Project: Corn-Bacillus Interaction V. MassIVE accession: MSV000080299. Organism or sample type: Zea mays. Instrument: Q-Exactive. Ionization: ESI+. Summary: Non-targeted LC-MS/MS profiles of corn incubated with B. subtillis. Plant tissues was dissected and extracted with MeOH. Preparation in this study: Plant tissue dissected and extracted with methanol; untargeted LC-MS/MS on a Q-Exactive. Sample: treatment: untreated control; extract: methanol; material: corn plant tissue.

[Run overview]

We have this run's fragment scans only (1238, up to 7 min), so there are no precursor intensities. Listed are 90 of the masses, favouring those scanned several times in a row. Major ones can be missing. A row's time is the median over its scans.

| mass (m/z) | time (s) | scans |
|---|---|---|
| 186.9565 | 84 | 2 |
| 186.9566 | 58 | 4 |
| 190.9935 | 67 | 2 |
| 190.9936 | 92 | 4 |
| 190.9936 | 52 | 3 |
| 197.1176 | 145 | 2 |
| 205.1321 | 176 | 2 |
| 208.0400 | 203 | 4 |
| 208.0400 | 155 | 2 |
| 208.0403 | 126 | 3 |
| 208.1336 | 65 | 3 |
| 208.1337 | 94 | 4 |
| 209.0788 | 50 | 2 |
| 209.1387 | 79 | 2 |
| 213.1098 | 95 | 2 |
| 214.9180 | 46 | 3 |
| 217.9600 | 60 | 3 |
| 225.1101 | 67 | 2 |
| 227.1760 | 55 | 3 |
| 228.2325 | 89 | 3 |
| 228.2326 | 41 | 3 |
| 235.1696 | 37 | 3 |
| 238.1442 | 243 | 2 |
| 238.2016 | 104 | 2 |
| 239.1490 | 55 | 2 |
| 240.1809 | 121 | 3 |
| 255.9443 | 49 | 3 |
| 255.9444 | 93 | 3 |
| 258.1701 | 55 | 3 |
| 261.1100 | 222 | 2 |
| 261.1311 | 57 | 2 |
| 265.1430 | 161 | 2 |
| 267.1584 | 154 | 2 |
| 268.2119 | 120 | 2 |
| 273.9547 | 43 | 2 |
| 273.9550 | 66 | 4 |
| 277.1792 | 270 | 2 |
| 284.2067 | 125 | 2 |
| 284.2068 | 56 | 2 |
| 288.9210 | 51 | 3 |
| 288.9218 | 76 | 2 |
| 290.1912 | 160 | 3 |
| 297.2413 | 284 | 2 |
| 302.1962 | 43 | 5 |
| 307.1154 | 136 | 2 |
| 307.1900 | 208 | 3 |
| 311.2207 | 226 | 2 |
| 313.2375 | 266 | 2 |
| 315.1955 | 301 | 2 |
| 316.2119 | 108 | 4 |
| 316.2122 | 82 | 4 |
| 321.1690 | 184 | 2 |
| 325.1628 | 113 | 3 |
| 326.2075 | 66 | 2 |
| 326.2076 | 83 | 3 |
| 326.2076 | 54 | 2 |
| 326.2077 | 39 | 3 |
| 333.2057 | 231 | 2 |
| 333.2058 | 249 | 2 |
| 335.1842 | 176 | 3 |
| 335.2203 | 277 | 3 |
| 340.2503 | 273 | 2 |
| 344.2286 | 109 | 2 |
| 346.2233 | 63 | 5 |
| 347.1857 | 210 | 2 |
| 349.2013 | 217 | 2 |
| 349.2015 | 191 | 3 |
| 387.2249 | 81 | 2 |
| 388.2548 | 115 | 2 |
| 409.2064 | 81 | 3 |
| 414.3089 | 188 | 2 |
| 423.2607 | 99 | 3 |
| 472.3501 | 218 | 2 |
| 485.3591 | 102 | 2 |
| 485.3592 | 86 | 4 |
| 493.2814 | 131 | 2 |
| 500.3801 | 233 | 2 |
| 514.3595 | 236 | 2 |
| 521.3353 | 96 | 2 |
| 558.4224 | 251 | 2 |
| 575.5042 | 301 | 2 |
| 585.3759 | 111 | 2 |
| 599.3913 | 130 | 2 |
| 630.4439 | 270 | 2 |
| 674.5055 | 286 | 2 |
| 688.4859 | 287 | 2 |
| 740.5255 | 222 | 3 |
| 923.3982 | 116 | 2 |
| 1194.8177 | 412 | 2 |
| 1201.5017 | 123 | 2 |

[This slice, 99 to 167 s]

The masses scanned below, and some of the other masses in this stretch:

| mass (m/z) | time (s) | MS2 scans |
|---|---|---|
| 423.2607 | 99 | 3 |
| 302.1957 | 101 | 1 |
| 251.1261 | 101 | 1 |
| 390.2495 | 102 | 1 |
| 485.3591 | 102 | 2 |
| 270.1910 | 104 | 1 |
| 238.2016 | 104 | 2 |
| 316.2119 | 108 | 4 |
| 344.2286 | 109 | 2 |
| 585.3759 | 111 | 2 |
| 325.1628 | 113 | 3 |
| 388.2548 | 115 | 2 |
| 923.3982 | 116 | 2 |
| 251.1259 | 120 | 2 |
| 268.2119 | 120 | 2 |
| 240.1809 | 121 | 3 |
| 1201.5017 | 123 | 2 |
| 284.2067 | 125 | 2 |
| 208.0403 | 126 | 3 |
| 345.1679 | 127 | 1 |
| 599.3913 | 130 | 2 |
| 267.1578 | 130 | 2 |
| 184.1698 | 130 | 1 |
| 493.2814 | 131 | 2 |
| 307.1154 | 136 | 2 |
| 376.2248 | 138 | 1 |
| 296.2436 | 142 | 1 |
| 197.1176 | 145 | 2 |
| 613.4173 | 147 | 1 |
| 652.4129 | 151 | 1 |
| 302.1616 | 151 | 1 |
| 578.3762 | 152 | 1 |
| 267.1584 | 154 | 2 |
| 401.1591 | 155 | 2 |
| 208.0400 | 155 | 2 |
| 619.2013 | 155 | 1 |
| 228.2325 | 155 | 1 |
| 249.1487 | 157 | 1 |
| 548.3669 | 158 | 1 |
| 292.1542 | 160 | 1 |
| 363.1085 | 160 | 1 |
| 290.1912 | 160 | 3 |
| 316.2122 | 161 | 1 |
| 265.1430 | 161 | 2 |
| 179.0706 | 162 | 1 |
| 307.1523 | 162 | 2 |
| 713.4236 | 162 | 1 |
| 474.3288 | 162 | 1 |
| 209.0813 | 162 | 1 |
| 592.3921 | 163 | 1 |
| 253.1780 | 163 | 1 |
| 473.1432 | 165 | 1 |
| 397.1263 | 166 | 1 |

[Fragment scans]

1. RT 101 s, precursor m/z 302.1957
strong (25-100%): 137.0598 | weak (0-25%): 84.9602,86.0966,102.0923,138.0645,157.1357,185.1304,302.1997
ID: Tentative composition C15H28NO5+. This scan alone may not settle the call.
Peaks: 86.0966: C5H12N+; 102.0923: C5H12NO+; 137.0598: C8H9O2+; 302.1997: C15H28NO5+ (precursor)
Structure candidates for C15H27NO5 [M+H]+, most likely first: CC1(C)CC(OC(=O)CCC(=O)O)CC(C)(C)N1CCO 11%; CCON1C(C)(C)CC(OC(=O)CCC(=O)O)CC1(C)C 3%; other 86%

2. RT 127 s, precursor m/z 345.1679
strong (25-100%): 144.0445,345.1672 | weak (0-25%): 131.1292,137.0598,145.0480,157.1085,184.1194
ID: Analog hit: N-[4-[[2-(hydroxyamino)-2-iminoethanimidoyl]amino]butyl]-2-(1-hydroxyindol-3-yl)-2-oxoacetamide | N=C(NCCCCNC(=O)C(=O)c1cn(O)c2ccccc12)C(N)=NO | [M+H]+ | delta -15.9949 | -O. Likely C16H20N6O3, observed as [M+H]+. The scaffold is a hypothesis.
Peaks: 131.1292: C5H15N4+; 144.0445: C9H6NO+; 157.1085: C6H13N4O+ (loss of C10H8N2O2); 184.1194: C7H14N5O+ (loss of C9H7NO2); 345.1672: C16H21N6O3+ (precursor)

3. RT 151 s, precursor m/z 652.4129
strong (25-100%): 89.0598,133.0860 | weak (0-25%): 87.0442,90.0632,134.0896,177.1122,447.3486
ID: Tentative: HO-PEG14-OH (C28H58O15, [M+NH4]+), OCCOCCOCCOCCOCCOCCOCCOCCOCCOCCOCCOCCOCCOCCO, or a close isomer.
Peaks: 87.0442: C4H7O2+; 89.0598: C4H9O2+; 133.0860: C6H13O3+; 177.1122: C8H17O4+

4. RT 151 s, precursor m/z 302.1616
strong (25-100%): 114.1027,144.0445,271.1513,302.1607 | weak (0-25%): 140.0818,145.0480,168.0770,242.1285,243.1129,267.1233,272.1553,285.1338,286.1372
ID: C15H20N5O2+; most likely C15H19N5O2 as [M+H]+. No structure assigned. Class: Indoles and derivatives.
Peaks: 114.1027: C5H12N3+ (loss of C10H8N2O2); 140.0818: C6H10N3O+ (loss of C9H10N2O); 144.0445: C9H6NO+ (loss of C6H14N4O); 168.0770: C7H10N3O2+ (loss of C8H10N2); 242.1285: C14H16N3O+ (loss of CH4N2O); 243.1129: C14H15N2O2+ (loss of CH5N3); 267.1233: C15H15N4O+ (loss of H2O + NH3); 285.1338: C15H17N4O2+ (loss of NH3); 302.1607: C15H20N5O2+ (precursor)
Structure candidates for C15H19N5O2 [M+H]+, most likely first: N=C(N)NCCCCNC(=O)C(=O)c1c[nH]c2ccccc12 (in silico) 19%; other 81%

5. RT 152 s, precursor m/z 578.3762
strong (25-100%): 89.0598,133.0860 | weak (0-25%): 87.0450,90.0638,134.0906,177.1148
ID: C25H56NO13+; most likely C25H52O13 as [M+NH4]+. No structure assigned. Class: Organooxygen compounds.
Peaks: 87.0450: C4H7O2+; 89.0598: C4H9O2+; 133.0860: C6H13O3+; 177.1148: C11H15NO+•

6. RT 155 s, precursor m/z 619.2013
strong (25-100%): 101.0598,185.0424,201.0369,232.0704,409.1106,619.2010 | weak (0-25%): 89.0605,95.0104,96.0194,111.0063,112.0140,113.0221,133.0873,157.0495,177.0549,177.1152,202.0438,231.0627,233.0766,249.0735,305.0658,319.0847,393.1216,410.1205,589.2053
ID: C28H36NaO14+; most likely C28H36O14 as [M+Na]+. No structure assigned.
Peaks: 89.0605: C4H9O2+; 95.0104: C3H4NaO2+; 101.0598: C5H9O2+; 111.0063: C3H4NaO3+; 157.0495: C7H9O4+; 177.0549: C10H9O3+; 185.0424: C6H10NaO5+; 201.0369: C6H10NaO6+; 231.0627: C11H12NaO4+; 232.0704: C11H13NaO4+•; 249.0735: C11H14NaO5+; 305.0658: C15H13O7+; 409.1106: C17H22NaO10+; 619.2010: C28H36NaO14+ (precursor)

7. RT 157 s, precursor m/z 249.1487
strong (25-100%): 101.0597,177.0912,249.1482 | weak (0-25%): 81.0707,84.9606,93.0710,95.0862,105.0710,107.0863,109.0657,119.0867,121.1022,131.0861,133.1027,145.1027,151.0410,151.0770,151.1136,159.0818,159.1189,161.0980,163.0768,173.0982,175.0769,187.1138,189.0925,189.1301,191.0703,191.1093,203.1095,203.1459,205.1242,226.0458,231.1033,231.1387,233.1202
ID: Ion formula C15H21O3+; adduct and structure open.
Peaks: 81.0707: C6H9+ (loss of C9H12O3); 95.0862: C7H11+ (loss of C8H10O3); 101.0597: C5H9O2+ (loss of C10H12O); 107.0863: C8H11+ (loss of C7H10O3); 109.0657: C7H9O+ (loss of C8H12O2); 121.1022: C9H13+ (loss of C6H8O3); 131.0861: C10H11+ (loss of C5H10O3); 177.0912: C11H13O2+ (loss of C4H8O); 191.0703: C11H11O3+ (loss of C4H10); 231.1387: C15H19O2+ (loss of H2O); 249.1482: C15H21O3+ (precursor)

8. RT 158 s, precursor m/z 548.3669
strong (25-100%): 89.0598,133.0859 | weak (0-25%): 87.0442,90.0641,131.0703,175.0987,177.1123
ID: C24H54NO12+; most likely C24H50O12 as [M+NH4]+. No structure assigned. Class: Organooxygen compounds.
Peaks: 87.0442: C4H7O2+; 89.0598: C4H9O2+; 131.0703: C6H11O3+; 133.0859: C6H13O3+; 177.1123: C8H17O4+
Structure candidates for C24H50O12 [M+NH4]+, most likely first: CCOCCOCCOCCOCCOCCOCCOCCOCCOCCOCCOCCO (in silico) 13%; other 87%

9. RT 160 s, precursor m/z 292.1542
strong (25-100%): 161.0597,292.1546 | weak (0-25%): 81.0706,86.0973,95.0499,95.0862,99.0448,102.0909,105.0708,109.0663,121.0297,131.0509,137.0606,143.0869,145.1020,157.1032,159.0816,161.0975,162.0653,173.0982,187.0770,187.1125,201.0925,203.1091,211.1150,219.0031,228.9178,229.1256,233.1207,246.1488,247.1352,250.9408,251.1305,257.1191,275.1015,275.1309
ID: C16H22NO4+; most likely C16H21NO4 as [M+H]+. No structure assigned.
Peaks: 81.0706: C6H9+; 86.0973: C5H12N+; 95.0499: C6H7O+ (loss of C10H15NO3); 95.0862: C7H11+ (loss of C9H11NO4); 99.0448: C5H7O2+ (loss of C11H15NO2); 102.0909: C5H12NO+ (loss of C11H10O3); 105.0708: C8H9+ (loss of C8H13NO4); 137.0606: C8H9O2+ (loss of C8H13NO2); 145.1020: C11H13+ (loss of C5H9NO4); 161.0597: C10H9O2+ (loss of C6H13NO2); 187.1125: C13H15O+ (loss of C3H7NO3); 246.1488: C15H20NO2+ (loss of CH2O2); 292.1546: C16H22NO4+ (precursor)

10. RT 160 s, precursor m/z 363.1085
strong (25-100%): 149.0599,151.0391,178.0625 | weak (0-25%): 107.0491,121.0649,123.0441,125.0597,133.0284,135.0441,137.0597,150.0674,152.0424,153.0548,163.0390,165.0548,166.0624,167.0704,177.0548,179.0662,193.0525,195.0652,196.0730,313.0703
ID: C18H19O8+; most likely C18H18O8 as [M+H]+. No structure assigned.
Peaks: 107.0491: C7H7O+; 121.0649: C8H9O+; 123.0441: C7H7O2+; 125.0597: C7H9O2+; 133.0284: C8H5O2+; 135.0441: C8H7O2+; 137.0597: C8H9O2+; 149.0599: C9H9O2+; 151.0391: C8H7O3+; 153.0548: C8H9O3+; 163.0390: C9H7O3+; 165.0548: C9H9O3+ (loss of C9H10O5); 167.0704: C9H11O3+ (loss of C9H8O5); 177.0548: C10H9O3+ (loss of C8H10O5); 178.0625: C10H10O3+•; 195.0652: C10H11O4+ (loss of C8H8O4); 196.0730: C10H12O4+•; 313.0703: C17H13O6+
Structure candidates for C18H18O8 [M+H]+, most likely first: COc1cc(C(=O)C(CO)Oc2ccc(C(=O)O)cc2OC)ccc1O (in silico) 18%; other 82%

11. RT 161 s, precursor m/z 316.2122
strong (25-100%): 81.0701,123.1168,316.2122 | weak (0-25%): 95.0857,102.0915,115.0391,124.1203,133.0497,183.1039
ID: Ion formula C16H30NO5+; adduct and structure open. Class: Fatty Acyls.
Peaks: 81.0701: C6H9+; 95.0857: C7H11+; 102.0915: C5H12NO+; 115.0391: C5H7O3+; 123.1168: C9H15+ (loss of C7H15NO5); 133.0497: C5H9O4+ (loss of C11H21NO); 316.2122: C16H30NO5+ (precursor)

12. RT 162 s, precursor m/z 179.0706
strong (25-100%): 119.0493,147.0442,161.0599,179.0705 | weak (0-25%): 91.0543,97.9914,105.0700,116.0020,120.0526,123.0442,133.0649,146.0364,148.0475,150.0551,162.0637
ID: Coniferyl aldehyde, C10H10O3, [M+H]+, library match (level 2). SMILES COc1cc(C=CC=O)ccc1O. Class: Benzenoids > Phenols.
Peaks: 91.0543: C7H7+ benzyl/tropylium; 105.0700: C8H9+ (loss of C2H2O3); 119.0493: C8H7O+ (loss of C2H4O2); 123.0442: C7H7O2+ from *c1ccc(O)c(OC)c1; 133.0649: C9H9O+ (loss of CH2O2); 147.0442: C9H7O2+ coumaroyl acylium; 161.0599: C10H9O2+ (loss of H2O); 179.0705: C10H11O3+ (precursor)

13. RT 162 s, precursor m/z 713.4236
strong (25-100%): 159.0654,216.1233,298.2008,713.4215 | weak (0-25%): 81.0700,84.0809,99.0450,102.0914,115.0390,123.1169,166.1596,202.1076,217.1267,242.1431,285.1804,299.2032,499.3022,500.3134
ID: Tentative composition C36H61N2O12+.
Peaks: 81.0700: C6H9+; 84.0809: C5H10N+; 99.0450: C5H7O2+; 102.0914: C5H12NO+; 115.0390: C5H7O3+; 123.1169: C9H15+; 159.0654: C7H11O4+; 166.1596: C11H20N+; 202.1076: C9H16NO4+; 216.1233: C10H18NO4+; 285.1804: C14H25N2O4+; 298.2008: C16H28NO4+; 499.3022: C25H43N2O8+; 713.4215: C36H61N2O12+ (precursor)

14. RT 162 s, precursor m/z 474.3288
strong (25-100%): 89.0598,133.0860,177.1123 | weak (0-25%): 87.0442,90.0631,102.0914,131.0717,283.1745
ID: C21H48NO10+; most likely C21H44O10 as [M+NH4]+. No structure assigned. Class: Organooxygen compounds.
Peaks: 87.0442: C4H7O2+; 89.0598: C4H9O2+; 133.0860: C6H13O3+; 177.1123: C8H17O4+; 283.1745: C12H27O7+ (loss of C9H21NO3)
Structure candidates for C21H44O10 [M+NH4]+, most likely first: CCOCCOCCOCCOCCOCCOCCOCCOCCOCCOC 12%; other 88%

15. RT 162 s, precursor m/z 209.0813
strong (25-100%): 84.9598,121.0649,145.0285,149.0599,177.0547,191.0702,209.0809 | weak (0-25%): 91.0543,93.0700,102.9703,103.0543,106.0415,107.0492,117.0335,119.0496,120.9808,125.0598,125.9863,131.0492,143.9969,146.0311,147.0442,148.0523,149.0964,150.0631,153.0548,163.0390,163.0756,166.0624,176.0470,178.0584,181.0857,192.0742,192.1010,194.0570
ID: Tentative: Sinapaldehyde (C11H12O4, [M+H]+), COc1cc(C=CC=O)cc(OC)c1O, or a close isomer. Compound class: Benzenoids / Phenols.
Peaks: 91.0543: C7H7+ (loss of C4H6O4); 93.0700: C7H9+ (loss of C4H4O4); 103.0543: C8H7+ (loss of C3H6O4); 107.0492: C7H7O+ (loss of C4H6O3); 117.0335: C8H5O+ (loss of C3H8O3); 119.0496: C8H7O+ (loss of C3H6O3); 121.0649: C8H9O+ (loss of C3H4O3); 131.0492: C9H7O+ (loss of C2H6O3); 145.0285: C9H5O2+; 147.0442: C9H7O2+ (loss of C2H6O2); 149.0599: C9H9O2+ (loss of C2H4O2); 153.0548: C8H9O3+ (loss of C3H4O); 177.0547: C10H9O3+ (loss of CH4O); 191.0702: C11H11O3+ (loss of H2O); 209.0809: C11H13O4+ (precursor)

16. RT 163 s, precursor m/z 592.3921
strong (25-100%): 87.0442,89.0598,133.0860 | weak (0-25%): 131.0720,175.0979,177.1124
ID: C26H58NO13+; most likely C26H54O13 as [M+NH4]+. No structure assigned. Class: Organooxygen compounds.
Peaks: 87.0442: C4H7O2+; 89.0598: C4H9O2+; 133.0860: C6H13O3+; 177.1124: C8H17O4+
Structure candidates for C26H54O13 [M+NH4]+, most likely first: CCOCCOCCOCCOCCOCCOCCOCCOCCOCCOCCOCCOCCO 43%; OCCOCCOCCOCCOCCOCCCCOCCOCCOCCOCCOCCOCCO 5%; other 52%

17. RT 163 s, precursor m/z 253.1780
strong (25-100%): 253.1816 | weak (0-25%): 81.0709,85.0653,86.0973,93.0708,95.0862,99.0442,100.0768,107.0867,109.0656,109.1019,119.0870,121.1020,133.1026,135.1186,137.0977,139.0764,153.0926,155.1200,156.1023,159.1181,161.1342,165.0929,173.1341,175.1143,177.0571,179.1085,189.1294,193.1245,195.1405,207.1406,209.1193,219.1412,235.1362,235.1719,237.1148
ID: By mass alone: 99.0442 C5H7O2+, 86.0973 C5H12N+, 85.0653 C5H9O+.

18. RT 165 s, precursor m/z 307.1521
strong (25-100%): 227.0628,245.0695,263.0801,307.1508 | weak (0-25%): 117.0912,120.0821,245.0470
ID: Tentative composition C15H24NaO5+. Some main peaks are unassigned, so the spectrum may be mixed.

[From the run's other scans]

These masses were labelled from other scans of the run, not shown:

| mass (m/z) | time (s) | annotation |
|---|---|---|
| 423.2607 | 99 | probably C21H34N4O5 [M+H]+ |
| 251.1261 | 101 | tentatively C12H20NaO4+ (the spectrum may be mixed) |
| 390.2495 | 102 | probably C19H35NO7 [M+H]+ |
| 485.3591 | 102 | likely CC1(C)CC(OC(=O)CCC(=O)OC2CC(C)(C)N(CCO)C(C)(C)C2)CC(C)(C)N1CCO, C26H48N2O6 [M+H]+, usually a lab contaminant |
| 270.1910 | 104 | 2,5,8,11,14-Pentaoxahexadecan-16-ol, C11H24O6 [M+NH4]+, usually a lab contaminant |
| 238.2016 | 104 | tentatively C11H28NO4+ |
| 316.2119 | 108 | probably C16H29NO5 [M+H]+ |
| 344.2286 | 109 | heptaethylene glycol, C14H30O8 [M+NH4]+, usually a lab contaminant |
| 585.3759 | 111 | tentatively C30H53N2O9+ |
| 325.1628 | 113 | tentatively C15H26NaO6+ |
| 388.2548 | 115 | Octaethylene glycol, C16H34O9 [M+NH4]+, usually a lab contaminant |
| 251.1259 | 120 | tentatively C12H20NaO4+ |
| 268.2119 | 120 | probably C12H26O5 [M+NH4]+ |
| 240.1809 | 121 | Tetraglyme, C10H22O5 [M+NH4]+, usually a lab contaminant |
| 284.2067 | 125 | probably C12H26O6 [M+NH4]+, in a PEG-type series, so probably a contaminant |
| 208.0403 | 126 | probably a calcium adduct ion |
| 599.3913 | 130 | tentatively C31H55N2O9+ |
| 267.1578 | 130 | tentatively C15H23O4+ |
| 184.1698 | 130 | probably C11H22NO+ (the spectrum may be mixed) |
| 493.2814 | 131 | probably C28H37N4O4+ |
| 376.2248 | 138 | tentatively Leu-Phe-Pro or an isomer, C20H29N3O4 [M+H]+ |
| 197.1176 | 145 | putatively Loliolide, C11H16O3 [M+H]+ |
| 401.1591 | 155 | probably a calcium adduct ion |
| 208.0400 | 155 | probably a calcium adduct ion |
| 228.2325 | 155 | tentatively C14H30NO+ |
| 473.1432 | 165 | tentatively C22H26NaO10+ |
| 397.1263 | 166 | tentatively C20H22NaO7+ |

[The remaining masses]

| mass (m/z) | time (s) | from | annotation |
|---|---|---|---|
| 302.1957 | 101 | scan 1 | tentatively C15H28NO5+ |
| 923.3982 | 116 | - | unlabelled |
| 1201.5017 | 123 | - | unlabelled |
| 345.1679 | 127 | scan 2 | probably C16H20N6O3 [M+H]+ |
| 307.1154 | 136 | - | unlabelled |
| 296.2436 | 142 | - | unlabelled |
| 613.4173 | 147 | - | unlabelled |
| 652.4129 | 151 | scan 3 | tentatively HO-PEG14-OH or an isomer, C28H58O15 [M+NH4]+, usually a lab contaminant |
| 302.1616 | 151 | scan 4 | probably C15H19N5O2 [M+H]+ |
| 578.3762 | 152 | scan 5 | probably C25H52O13 [M+NH4]+ |
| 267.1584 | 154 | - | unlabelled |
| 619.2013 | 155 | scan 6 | probably C28H36O14 [M+Na]+ |
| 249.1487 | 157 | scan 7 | C15H21O3+ |
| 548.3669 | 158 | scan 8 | probably C24H50O12 [M+NH4]+, in a PEG-type series, so probably a contaminant |
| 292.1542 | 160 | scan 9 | probably C16H21NO4 [M+H]+ |
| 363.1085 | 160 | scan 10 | probably C18H18O8 [M+H]+ |
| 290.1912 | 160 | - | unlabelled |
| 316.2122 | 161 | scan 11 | C16H30NO5+ |
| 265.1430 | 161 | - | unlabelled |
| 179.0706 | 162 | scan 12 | putatively Coniferyl aldehyde, C10H10O3 [M+H]+ |
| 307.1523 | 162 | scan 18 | tentatively C15H24NaO5+ (the spectrum may be mixed) |
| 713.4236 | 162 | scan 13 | tentatively C36H61N2O12+ |
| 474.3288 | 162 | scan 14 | probably C21H44O10 [M+NH4]+, in a PEG-type series, so probably a contaminant |
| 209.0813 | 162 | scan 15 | tentatively Sinapaldehyde or an isomer, C11H12O4 [M+H]+ |
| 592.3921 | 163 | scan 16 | probably C26H54O13 [M+NH4]+, in a PEG-type series, so probably a contaminant |
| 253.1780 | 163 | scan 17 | unlabelled |